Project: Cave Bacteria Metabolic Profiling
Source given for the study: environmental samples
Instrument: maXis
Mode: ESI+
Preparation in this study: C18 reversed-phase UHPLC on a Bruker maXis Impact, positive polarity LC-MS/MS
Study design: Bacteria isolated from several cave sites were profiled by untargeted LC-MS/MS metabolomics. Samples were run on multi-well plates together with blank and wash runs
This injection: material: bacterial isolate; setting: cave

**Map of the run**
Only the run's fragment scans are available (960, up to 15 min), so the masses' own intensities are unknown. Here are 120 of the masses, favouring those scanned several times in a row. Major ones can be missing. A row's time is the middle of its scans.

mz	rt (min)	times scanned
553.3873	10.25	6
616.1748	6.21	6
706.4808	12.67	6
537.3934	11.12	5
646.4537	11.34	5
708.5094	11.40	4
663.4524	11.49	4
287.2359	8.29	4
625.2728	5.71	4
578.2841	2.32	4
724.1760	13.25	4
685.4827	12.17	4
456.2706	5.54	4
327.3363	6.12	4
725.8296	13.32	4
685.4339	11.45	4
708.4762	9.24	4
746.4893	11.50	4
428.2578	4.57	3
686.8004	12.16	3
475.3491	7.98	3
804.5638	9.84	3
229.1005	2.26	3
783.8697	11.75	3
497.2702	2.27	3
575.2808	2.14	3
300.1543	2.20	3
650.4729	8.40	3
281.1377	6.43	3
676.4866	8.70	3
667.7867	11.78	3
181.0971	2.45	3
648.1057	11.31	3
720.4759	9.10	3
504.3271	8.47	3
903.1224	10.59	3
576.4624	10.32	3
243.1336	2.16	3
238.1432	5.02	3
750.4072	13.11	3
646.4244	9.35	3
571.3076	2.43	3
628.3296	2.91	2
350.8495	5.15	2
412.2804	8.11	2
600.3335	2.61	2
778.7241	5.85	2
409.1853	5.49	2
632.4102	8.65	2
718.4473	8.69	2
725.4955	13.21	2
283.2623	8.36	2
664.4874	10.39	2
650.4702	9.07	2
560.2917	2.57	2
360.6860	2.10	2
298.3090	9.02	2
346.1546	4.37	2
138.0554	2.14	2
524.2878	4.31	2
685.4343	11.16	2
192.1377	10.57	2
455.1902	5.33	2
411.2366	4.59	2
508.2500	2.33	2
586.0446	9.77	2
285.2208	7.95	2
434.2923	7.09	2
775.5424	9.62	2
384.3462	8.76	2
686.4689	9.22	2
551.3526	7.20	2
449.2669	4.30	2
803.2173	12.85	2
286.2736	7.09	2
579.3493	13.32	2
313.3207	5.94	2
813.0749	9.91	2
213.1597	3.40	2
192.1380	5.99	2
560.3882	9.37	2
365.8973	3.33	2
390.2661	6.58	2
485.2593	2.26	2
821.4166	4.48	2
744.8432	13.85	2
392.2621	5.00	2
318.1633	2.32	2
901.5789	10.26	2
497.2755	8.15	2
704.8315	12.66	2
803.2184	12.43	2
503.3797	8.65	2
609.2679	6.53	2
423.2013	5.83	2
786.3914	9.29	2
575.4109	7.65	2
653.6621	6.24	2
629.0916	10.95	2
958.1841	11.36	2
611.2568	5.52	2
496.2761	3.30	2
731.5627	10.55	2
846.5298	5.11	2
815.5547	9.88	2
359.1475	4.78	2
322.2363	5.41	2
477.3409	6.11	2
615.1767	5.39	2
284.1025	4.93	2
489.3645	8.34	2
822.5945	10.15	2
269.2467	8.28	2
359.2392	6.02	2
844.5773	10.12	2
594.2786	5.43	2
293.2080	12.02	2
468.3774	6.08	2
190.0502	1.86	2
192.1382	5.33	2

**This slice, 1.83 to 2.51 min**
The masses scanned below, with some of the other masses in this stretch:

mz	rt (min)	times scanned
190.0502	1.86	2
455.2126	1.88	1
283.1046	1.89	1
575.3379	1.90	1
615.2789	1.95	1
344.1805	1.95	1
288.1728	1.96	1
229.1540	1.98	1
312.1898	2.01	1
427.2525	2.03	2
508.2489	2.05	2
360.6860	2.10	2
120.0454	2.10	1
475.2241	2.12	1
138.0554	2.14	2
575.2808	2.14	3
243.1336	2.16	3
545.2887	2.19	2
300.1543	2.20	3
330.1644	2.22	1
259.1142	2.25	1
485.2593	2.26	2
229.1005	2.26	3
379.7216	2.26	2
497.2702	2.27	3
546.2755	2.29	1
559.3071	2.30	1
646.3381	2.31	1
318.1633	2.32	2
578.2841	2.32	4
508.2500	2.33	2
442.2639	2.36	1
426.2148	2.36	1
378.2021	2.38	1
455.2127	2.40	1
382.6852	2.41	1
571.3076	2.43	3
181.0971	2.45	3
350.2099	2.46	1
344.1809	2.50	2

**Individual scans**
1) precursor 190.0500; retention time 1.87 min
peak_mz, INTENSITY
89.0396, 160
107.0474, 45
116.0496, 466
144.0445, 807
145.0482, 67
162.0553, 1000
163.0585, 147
[M+H]+ of C10H7NO3. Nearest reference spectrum Kynurenic acid, c1ccc2[nH]c(C(=O)O)cc(=O)c2c1; the fit is partial, so an isomer is as likely. Ambiguous: 1-oxo-1,2-dihydroisoquinoline-3-carboxylic acid (O=C(O)c1cc2ccccc2c(=O)[nH]1) fits too.
Assigned peaks: 89.0396 C7H5+ loss of C3H3NO3; 116.0496 C8H6N+ loss of C2H2O3; 144.0445 C9H6NO+ loss of CH2O2; 162.0553 C9H8NO2+ loss of CO

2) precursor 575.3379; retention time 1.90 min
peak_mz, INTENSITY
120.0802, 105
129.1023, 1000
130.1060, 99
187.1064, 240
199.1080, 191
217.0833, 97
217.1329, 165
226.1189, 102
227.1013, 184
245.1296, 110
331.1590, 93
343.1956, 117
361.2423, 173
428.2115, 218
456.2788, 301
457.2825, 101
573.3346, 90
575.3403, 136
Not annotated.

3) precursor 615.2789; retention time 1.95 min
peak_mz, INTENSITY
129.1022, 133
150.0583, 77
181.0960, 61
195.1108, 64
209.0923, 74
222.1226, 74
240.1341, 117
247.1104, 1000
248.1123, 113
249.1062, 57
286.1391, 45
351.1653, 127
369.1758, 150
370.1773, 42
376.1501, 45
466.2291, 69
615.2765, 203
Likely formula C26H42N6O9S ([M+H]+, ion C26H43N6O9S+).
Assigned peaks: 129.1022 C6H13N2O+; 150.0583 C5H12NO2S+; 181.0960 C9H13N2O2+; 209.0923 C10H13N2O3+; 222.1226 C11H16N3O2+; 240.1341 C11H18N3O3+; 615.2765 C26H43N6O9S+ (precursor)
Possible structures for C26H42N6O9S [M+H]+ (probability): CSCCC(NC(=O)C1CCCN1C(=O)C(CCC(=O)O)NC(=O)C(CCCCN)NC(=O)C1CCC(=O)N1)C(=O)O (in silico) 23%; none of these 77%

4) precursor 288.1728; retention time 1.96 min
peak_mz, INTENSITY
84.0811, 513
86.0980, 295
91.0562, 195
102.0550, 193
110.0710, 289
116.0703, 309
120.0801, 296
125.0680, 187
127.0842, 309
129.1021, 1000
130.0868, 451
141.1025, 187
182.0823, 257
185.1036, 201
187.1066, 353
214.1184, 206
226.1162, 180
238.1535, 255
By mass alone: 116.0703 C5H10NO2+, 102.0550 C4H8NO2+, 86.0980 C5H12N+, 84.0811 C5H10N+.

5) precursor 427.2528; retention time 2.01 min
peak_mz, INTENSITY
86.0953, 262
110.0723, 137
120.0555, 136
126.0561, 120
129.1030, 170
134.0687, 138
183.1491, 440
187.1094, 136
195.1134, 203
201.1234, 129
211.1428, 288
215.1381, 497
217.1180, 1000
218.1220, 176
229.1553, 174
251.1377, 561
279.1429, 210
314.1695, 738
Likely formula C20H34N4O6 ([M+H]+, ion C20H35N4O6+). A better scan would help confirm this.
Assigned peaks: 86.0953 C5H12N+; 110.0723 C5H8N3+; 120.0555 C6H6N3+; 126.0561 C6H8NO2+; 129.1030 C6H13N2O+; 183.1491 C10H19N2O+; 195.1134 C10H15N2O2+; 201.1234 C9H17N2O3+; 211.1428 C11H19N2O2+; 215.1381 C10H19N2O3+; 217.1180 C9H17N2O4+; 229.1553 C11H21N2O3+ loss of C9H14N2O3; 279.1429 C13H19N4O3+ loss of C7H16O3; 314.1695 C14H24N3O5+ loss of C6H11NO

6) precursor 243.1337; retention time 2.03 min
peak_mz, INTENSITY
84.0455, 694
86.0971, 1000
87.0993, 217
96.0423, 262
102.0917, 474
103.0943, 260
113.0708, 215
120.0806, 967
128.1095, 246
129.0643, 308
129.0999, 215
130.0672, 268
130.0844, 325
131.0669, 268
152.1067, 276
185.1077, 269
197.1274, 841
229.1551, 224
Tentative composition C11H19N2O4+.
Assigned peaks: 84.0455 C4H6NO+ loss of C7H13NO3; 86.0971 C5H12N+ loss of C6H7NO4; 102.0917 C5H12NO+ loss of C6H7NO3; 113.0708 C5H9N2O+ loss of C6H10O3; 120.0806 C8H10N+ loss of C3H9NO4; 129.0643 C5H9N2O2+ loss of C6H10O2; 130.0844 C6H12NO2+ loss of C5H7NO2; 152.1067 C9H14NO+ loss of C2H5NO3; 197.1274 C10H17N2O2+ loss of CH2O2

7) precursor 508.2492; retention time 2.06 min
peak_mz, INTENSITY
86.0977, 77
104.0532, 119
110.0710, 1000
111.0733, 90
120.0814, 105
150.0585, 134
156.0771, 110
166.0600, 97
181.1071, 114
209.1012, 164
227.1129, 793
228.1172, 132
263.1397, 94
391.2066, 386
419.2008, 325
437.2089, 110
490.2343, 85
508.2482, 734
Likely formula C22H33N7O7 ([M+H]+, ion C22H34N7O7+).
Assigned peaks: 86.0977 C5H12N+; 110.0710 C5H8N3+; 120.0814 C8H10N+; 156.0771 C6H10N3O2+; 166.0600 C7H8N3O2+; 391.2066 C18H27N6O4+ loss of C4H7NO3; 419.2008 C19H27N6O5+ loss of C3H7NO2; 437.2089 C19H29N6O6+ loss of C3H5NO; 508.2482 C22H34N7O7+ (precursor)
Possible structures for C22H33N7O7 [M+H]+ (probability): CC(C)CC(NC(=O)CNC(=O)C1CCC(=O)N1)C(=O)NC(Cc1cnc[nH]1)C(=O)NC(C)C(=O)O (in silico) 12%; CCC(C)C(NC(=O)CNC(=O)C1CCC(=O)N1)C(=O)NC(Cc1cnc[nH]1)C(=O)NC(C)C(=O)O (in silico) 7%; none of these 81%

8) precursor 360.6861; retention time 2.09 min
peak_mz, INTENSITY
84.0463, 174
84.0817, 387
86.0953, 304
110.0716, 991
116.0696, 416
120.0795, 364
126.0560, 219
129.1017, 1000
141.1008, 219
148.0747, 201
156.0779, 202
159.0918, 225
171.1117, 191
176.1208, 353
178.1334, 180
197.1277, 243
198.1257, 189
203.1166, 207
By mass alone: 116.0696 C5H10NO2+, 86.0953 C5H12N+, 84.0817 C5H10N+.

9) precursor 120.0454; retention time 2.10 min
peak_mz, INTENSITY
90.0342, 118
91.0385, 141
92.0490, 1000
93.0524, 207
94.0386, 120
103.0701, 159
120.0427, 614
Mass differences fit CH2O to 90.0342. Formula candidates: C7H6NO+, score 0.32.

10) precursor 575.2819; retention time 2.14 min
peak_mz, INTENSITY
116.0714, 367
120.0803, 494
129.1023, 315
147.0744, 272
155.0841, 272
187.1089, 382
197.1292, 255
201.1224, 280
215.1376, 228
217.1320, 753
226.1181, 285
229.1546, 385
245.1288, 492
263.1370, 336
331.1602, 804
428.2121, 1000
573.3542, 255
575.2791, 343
[M+H]+ of C27H38N6O8; a weak lead is NC(=O)CCC(NC(=O)C1CCCN1C(=O)C1CCCN1C(=O)C(N)Cc1ccccc1)C(=O)NC(CO)C(=O)O or something close to it. A better scan would help confirm this.
Assigned peaks: 116.0714 C5H10NO2+; 120.0803 C8H10N+; 129.1023 C6H13N2O+; 155.0841 C12H11+; 187.1089 C8H15N2O3+; 197.1292 C10H17N2O2+; 201.1224 C9H17N2O3+; 215.1376 C10H19N2O3+; 217.1320 C13H17N2O+; 226.1181 C10H16N3O3+; 229.1546 C11H21N2O3+; 245.1288 C14H17N2O2+; 575.2791 C27H39N6O8+ (precursor)

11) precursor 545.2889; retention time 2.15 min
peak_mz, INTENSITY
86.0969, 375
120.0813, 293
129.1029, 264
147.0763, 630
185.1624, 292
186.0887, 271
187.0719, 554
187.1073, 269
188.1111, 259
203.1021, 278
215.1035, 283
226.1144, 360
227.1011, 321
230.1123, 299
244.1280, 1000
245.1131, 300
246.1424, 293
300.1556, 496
Likely formula C23H40N6O9 ([M+H]+, ion C23H41N6O9+). A better scan would help confirm this.
Assigned peaks: 86.0969 C5H12N+; 120.0813 C8H10N+; 129.1029 C6H13N2O+; 147.0763 C5H11N2O3+; 187.1073 C8H15N2O3+; 226.1144 C5H16N5O5+; 230.1123 C9H16N3O4+; 244.1280 C10H18N3O4+; 246.1424 C10H20N3O4+; 300.1556 C13H22N3O5+
Possible structures for C23H40N6O9 [M+H]+ (probability): CC(C)C(NC(=O)C1CCCN1C(=O)C(NC(=O)C(CCC(N)=O)NC(=O)C(N)C(C)O)C(C)O)C(=O)O (in silico) 18%; none of these 82%

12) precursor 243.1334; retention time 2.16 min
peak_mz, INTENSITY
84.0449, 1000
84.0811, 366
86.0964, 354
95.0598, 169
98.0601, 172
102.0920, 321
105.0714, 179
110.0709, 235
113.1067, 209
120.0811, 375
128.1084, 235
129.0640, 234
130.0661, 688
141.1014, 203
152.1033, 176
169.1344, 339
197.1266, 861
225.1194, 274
Tentative composition C11H19N2O4+.
Assigned peaks: 84.0449 C4H6NO+ loss of C7H13NO3; 84.0811 C5H10N+ loss of C6H9NO4; 86.0964 C5H12N+ loss of C6H7NO4; 95.0598 C5H7N2+ loss of C6H12O4; 98.0601 C5H8NO+ loss of C6H11NO3; 102.0920 C5H12NO+ loss of C6H7NO3; 105.0714 C8H9+ loss of C3H10N2O4; 113.1067 C6H13N2+ loss of C5H6O4; 120.0811 C8H10N+ loss of C3H9NO4; 128.1084 C7H14NO+ loss of C4H5NO3; 129.0640 C5H9N2O2+ loss of C6H10O2; 130.0661 C9H8N+; 141.1014 C7H13N2O+ loss of C4H6O3; 169.1344 C9H17N2O+ loss of C2H2O3; 197.1266 C10H17N2O2+ loss of CH2O2

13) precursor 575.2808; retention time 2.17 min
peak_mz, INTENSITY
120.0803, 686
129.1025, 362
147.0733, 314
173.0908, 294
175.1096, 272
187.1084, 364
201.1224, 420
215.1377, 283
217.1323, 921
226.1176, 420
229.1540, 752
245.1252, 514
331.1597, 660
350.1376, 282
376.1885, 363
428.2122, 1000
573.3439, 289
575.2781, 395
[M+H]+ of C27H38N6O8; a weak lead is NC(=O)CCC(NC(=O)C1CCCN1C(=O)C1CCCN1C(=O)C(N)Cc1ccccc1)C(=O)NC(CO)C(=O)O or something close to it. Likely class: Polypeptides. A better scan would help confirm this.
Assigned peaks: 120.0803 C8H10N+; 129.1025 C6H13N2O+; 173.0908 C7H13N2O3+; 187.1084 C8H15N2O3+; 201.1224 C9H17N2O3+; 215.1377 C10H19N2O3+; 217.1323 C13H17N2O+; 226.1176 C10H16N3O3+; 229.1540 C11H21N2O3+; 245.1252 C9H17N4O4+; 575.2781 C27H39N6O8+ (precursor)

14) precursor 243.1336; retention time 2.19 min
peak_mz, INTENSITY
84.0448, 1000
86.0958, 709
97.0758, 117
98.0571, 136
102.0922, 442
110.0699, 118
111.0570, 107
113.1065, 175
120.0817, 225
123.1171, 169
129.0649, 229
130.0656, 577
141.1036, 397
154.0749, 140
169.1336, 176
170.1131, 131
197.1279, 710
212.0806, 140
Likely formula C11H18N2O4 ([M+H]+, ion C11H19N2O4+).
Assigned peaks: 84.0448 C4H6NO+ loss of C7H13NO3; 86.0958 C5H12N+ loss of C6H7NO4; 97.0758 C5H9N2+ loss of C6H10O4; 102.0922 C5H12NO+ loss of C6H7NO3; 111.0570 C5H7N2O+ loss of C6H12O3; 113.1065 C6H13N2+ loss of C5H6O4; 120.0817 C8H10N+ loss of C3H9NO4; 123.1171 C9H15+ loss of C2H4N2O4; 129.0649 C5H9N2O2+ loss of C6H10O2; 130.0656 C9H8N+; 141.1036 C7H13N2O+ loss of C4H6O3; 169.1336 C9H17N2O+ loss of C2H2O3; 197.1279 C10H17N2O2+ loss of CH2O2
Possible structures for C11H18N2O4 [M+H]+ (probability): Pyroglutamylleucine, CC(C)CC(NC(=O)C1CCC(=O)N1)C(=O)O 13%; none of these 87%

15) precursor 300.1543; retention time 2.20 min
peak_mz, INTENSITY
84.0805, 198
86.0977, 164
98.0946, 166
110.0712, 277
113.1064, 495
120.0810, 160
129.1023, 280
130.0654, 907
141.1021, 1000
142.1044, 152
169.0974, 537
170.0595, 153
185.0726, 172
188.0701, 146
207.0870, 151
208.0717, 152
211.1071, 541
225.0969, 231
By mass alone: 113.1064 C6H13N2+, 98.0946 C6H12N+, 86.0977 C5H12N+, 84.0805 C5H10N+. Formula candidates: C13H22N3O5+, score 0.27.

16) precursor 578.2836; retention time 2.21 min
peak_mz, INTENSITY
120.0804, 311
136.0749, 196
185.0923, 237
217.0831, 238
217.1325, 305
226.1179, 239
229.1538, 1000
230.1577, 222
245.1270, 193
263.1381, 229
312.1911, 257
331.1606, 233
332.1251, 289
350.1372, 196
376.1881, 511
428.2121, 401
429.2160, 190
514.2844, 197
Tentative composition C24H44N5O9S+.
Assigned peaks: 120.0804 C8H10N+; 136.0749 C8H10NO+; 185.0923 C8H13N2O3+; 217.0831 C8H13N2O5+; 217.1325 C13H17N2O+; 226.1179 C10H16N3O3+; 229.1538 C11H21N2O3+; 263.1381 C14H19N2O3+

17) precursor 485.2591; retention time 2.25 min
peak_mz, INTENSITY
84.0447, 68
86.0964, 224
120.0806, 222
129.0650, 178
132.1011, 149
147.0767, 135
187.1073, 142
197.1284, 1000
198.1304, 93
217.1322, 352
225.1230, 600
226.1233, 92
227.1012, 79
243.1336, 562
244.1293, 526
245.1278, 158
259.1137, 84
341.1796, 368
Tentative composition C22H37N4O8+.
Assigned peaks: 84.0447 C4H6NO+; 86.0964 C5H12N+; 120.0806 C8H10N+; 129.0650 C5H9N2O2+; 132.1011 C6H14NO2+; 147.0767 C5H11N2O3+; 187.1073 C8H15N2O3+; 197.1284 C10H17N2O2+; 217.1322 C13H17N2O+; 225.1230 C11H17N2O3+; 226.1233 C15H16NO+; 227.1012 C10H15N2O4+; 243.1336 C11H19N2O4+; 244.1293 C10H18N3O4+; 245.1278 C14H17N2O2+; 341.1796 C15H25N4O5+ loss of C7H12O3

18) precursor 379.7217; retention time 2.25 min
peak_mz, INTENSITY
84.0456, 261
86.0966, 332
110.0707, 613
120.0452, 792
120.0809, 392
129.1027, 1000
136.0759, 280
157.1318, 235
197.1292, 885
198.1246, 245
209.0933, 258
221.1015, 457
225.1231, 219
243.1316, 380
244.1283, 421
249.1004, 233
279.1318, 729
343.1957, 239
By mass alone: 86.0966 C5H12N+, 84.0456 C4H6NO+.

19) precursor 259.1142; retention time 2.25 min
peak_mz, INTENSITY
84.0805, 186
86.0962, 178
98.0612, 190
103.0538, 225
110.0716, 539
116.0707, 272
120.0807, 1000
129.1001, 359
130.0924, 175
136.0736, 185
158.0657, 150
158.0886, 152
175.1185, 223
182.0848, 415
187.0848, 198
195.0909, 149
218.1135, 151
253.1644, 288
By mass alone: 116.0707 C5H10NO2+, 86.0962 C5H12N+, 84.0805 C5H10N+.

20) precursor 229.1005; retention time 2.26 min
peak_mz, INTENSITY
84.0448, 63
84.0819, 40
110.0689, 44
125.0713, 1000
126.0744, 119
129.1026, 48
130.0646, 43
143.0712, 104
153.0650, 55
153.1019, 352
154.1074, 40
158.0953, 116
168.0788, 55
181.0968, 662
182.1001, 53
[M+H]+ of C10H16N2O2S; a weak lead is cyclo(methionylpropyl), CSCCC1NC(=O)C2CCCN2C1=O or something close to it.
Assigned peaks: 84.0448 C4H6NO+ loss of C6H11NOS; 84.0819 C5H10N+ loss of C5H7NO2S; 125.0713 C6H9N2O+ loss of C4H8OS; 129.1026 C6H13N2O+ loss of C4H4OS; 130.0646 C9H8N+; 153.0650 C7H9N2O2+ loss of C3H8S; 153.1019 C8H13N2O+ loss of C2H4OS; 181.0968 C9H13N2O2+ loss of CH4S

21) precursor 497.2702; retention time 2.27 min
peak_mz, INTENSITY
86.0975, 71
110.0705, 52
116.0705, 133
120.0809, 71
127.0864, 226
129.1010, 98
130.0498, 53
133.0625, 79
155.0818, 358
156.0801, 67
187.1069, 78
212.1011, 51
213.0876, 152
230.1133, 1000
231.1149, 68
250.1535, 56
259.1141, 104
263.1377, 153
Tentative composition C22H37N6O7+.
Assigned peaks: 86.0975 C5H12N+; 110.0705 C5H8N3+; 116.0705 C5H10NO2+; 120.0809 C8H10N+; 127.0864 C6H11N2O+; 129.1010 C6H13N2O+; 130.0498 C5H8NO3+; 155.0818 C7H11N2O2+; 156.0801 C11H10N+; 187.1069 C8H15N2O3+; 230.1133 C9H16N3O4+

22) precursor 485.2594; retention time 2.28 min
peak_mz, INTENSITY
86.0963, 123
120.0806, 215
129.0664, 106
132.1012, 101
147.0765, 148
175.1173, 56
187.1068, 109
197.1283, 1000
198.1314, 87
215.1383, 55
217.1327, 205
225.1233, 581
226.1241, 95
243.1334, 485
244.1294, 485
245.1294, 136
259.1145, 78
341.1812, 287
Tentative composition C22H37N4O8+.
Assigned peaks: 86.0963 C5H12N+; 120.0806 C8H10N+; 129.0664 C5H9N2O2+; 132.1012 C6H14NO2+; 147.0765 C5H11N2O3+; 175.1173 C6H15N4O2+; 187.1068 C8H15N2O3+; 197.1283 C10H17N2O2+; 215.1383 C10H19N2O3+; 217.1327 C13H17N2O+; 225.1233 C11H17N2O3+; 243.1334 C11H19N2O4+; 244.1294 C10H18N3O4+; 341.1812 C15H25N4O5+ loss of C7H12O3

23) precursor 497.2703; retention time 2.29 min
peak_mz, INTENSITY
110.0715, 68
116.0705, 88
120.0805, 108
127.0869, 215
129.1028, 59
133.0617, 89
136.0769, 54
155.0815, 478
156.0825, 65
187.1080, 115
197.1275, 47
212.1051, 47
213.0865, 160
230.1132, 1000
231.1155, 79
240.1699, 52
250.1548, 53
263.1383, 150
[M+H]+ of C22H36N6O7; a weak lead is CCC(C)C(NC(=O)C1CCCN1C(=O)CN)C(=O)N1CCCC1C(=O)NC(CC(N)=O)C(=O)O or something close to it. Likely class: Polypeptides.
Assigned peaks: 110.0715 C5H8N3+; 116.0705 C5H10NO2+; 120.0805 C8H10N+; 127.0869 C6H11N2O+; 129.1028 C6H13N2O+; 133.0617 C4H9N2O3+; 136.0769 C8H10NO+; 155.0815 C7H11N2O2+; 187.1080 C8H15N2O3+; 197.1275 C10H17N2O2+; 230.1132 C9H16N3O4+; 240.1699 C12H22N3O2+; 250.1548 C13H20N3O2+; 263.1383 C14H19N2O3+

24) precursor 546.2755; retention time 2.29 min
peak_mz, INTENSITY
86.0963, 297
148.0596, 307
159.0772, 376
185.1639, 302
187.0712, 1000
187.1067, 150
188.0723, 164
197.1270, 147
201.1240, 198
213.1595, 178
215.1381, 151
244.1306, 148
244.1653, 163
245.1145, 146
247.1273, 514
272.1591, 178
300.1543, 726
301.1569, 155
Likely formula C23H39N5O10 ([M+H]+, ion C23H40N5O10+).
Assigned peaks: 86.0963 C5H12N+; 148.0596 C5H10NO4+; 159.0772 C6H11N2O3+; 185.1639 C10H21N2O+; 187.0712 C7H11N2O4+; 187.1067 C8H15N2O3+; 201.1240 C9H17N2O3+; 213.1595 C11H21N2O2+; 215.1381 C10H19N2O3+; 244.1653 C11H22N3O3+; 247.1273 C10H19N2O5+

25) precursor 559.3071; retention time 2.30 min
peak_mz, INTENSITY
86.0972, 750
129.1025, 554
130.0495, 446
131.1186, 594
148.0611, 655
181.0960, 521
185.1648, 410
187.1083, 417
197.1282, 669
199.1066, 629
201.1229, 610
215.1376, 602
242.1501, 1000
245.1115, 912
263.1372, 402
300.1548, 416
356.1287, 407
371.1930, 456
By mass alone: 86.0972 C5H12N+.

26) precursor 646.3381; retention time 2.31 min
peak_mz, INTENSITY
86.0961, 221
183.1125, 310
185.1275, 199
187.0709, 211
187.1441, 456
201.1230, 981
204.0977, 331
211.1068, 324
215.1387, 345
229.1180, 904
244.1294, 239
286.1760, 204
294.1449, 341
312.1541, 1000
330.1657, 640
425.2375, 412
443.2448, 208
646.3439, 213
By mass alone: 86.0961 C5H12N+.

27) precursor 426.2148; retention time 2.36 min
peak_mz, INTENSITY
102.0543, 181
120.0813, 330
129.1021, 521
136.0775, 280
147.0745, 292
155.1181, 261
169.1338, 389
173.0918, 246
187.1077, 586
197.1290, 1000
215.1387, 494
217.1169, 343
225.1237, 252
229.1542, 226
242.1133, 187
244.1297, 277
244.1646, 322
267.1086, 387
By mass alone: 147.0745 C5H11N2O3+, 102.0543 C4H8NO2+.

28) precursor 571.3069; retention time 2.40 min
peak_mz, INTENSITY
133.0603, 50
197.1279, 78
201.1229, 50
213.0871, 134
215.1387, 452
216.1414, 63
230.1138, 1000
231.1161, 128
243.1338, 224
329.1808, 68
Likely formula C25H42N6O9 ([M+H]+, ion C25H43N6O9+).
Assigned peaks: 133.0603 C4H9N2O3+; 197.1279 C10H17N2O2+; 201.1229 C9H17N2O3+; 215.1387 C10H19N2O3+; 230.1138 C9H16N3O4+
Possible structures for C25H42N6O9 [M+H]+ (probability): CCC(C)C(NC(=O)C(N)CCC(=O)O)C(=O)NC(C(=O)N1CCCC1C(=O)NC(CC(N)=O)C(=O)O)C(C)C 49%; none of these 51%

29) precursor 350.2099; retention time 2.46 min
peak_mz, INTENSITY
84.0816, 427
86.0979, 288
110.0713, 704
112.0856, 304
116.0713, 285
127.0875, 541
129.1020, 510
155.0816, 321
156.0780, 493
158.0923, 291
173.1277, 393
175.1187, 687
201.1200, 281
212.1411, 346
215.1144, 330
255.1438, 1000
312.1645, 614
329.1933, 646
By mass alone: 116.0713 C5H10NO2+, 86.0979 C5H12N+, 84.0816 C5H10N+.

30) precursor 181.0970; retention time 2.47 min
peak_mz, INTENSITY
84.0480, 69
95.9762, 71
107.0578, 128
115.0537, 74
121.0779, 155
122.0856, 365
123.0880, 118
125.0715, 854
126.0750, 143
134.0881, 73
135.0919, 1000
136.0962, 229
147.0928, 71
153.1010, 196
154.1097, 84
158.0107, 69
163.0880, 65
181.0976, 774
Composition C9H13N2O2+; not identified further. May be an in-source fragment.
Assigned peaks: 125.0715 C6H9N2O+ loss of C3H4O; 135.0919 C8H11N2+ loss of CH2O2; 153.1010 C8H13N2O+ loss of CO; 163.0880 C9H11N2O+ loss of H2O; 181.0976 C9H13N2O2+ (precursor)

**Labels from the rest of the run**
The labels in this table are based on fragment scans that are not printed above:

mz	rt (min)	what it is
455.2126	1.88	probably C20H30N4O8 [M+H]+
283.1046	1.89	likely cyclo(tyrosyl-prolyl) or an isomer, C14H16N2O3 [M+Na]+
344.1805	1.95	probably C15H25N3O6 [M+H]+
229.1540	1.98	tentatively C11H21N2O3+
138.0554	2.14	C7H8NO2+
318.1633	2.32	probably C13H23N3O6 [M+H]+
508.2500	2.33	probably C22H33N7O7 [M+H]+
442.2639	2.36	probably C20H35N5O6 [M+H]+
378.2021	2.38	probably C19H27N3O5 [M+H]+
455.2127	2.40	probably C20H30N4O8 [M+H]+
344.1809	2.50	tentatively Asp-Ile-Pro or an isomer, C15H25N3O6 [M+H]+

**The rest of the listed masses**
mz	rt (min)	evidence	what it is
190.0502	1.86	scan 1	tentatively Kynurenic acid or an isomer, C10H7NO3 [M+H]+
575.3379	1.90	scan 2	unknown
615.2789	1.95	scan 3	probably C26H42N6O9S [M+H]+
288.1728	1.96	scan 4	unknown
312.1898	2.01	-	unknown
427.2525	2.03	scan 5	probably C20H34N4O6 [M+H]+
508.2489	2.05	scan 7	probably C22H33N7O7 [M+H]+
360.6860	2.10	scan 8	unknown
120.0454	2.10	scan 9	unknown
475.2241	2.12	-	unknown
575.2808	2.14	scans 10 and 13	tentatively NC(=O)CCC(NC(=O)C1CCCN1C(=O)C1CCCN1C(=O)C(N)Cc1ccccc1)C(=O)NC(CO)C(=O)O or an isomer, C27H38N6O8 [M+H]+
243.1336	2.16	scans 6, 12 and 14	probably C11H18N2O4 [M+H]+
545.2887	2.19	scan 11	probably C23H40N6O9 [M+H]+
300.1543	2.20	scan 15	unknown
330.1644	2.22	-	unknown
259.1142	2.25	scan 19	unknown
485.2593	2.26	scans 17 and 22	tentatively C22H37N4O8+
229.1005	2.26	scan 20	tentatively cyclo(methionylpropyl) or an isomer, C10H16N2O2S [M+H]+
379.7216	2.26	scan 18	unknown
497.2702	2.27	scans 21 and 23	tentatively CCC(C)C(NC(=O)C1CCCN1C(=O)CN)C(=O)N1CCCC1C(=O)NC(CC(N)=O)C(=O)O or an isomer, C22H36N6O7 [M+H]+
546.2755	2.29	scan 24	probably C23H39N5O10 [M+H]+
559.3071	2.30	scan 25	unknown
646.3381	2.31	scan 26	unknown
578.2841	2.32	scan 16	tentatively C24H44N5O9S+
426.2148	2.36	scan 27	unknown
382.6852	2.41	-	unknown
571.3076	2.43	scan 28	probably C25H42N6O9 [M+H]+
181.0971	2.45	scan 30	C9H13N2O2+
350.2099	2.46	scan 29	unknown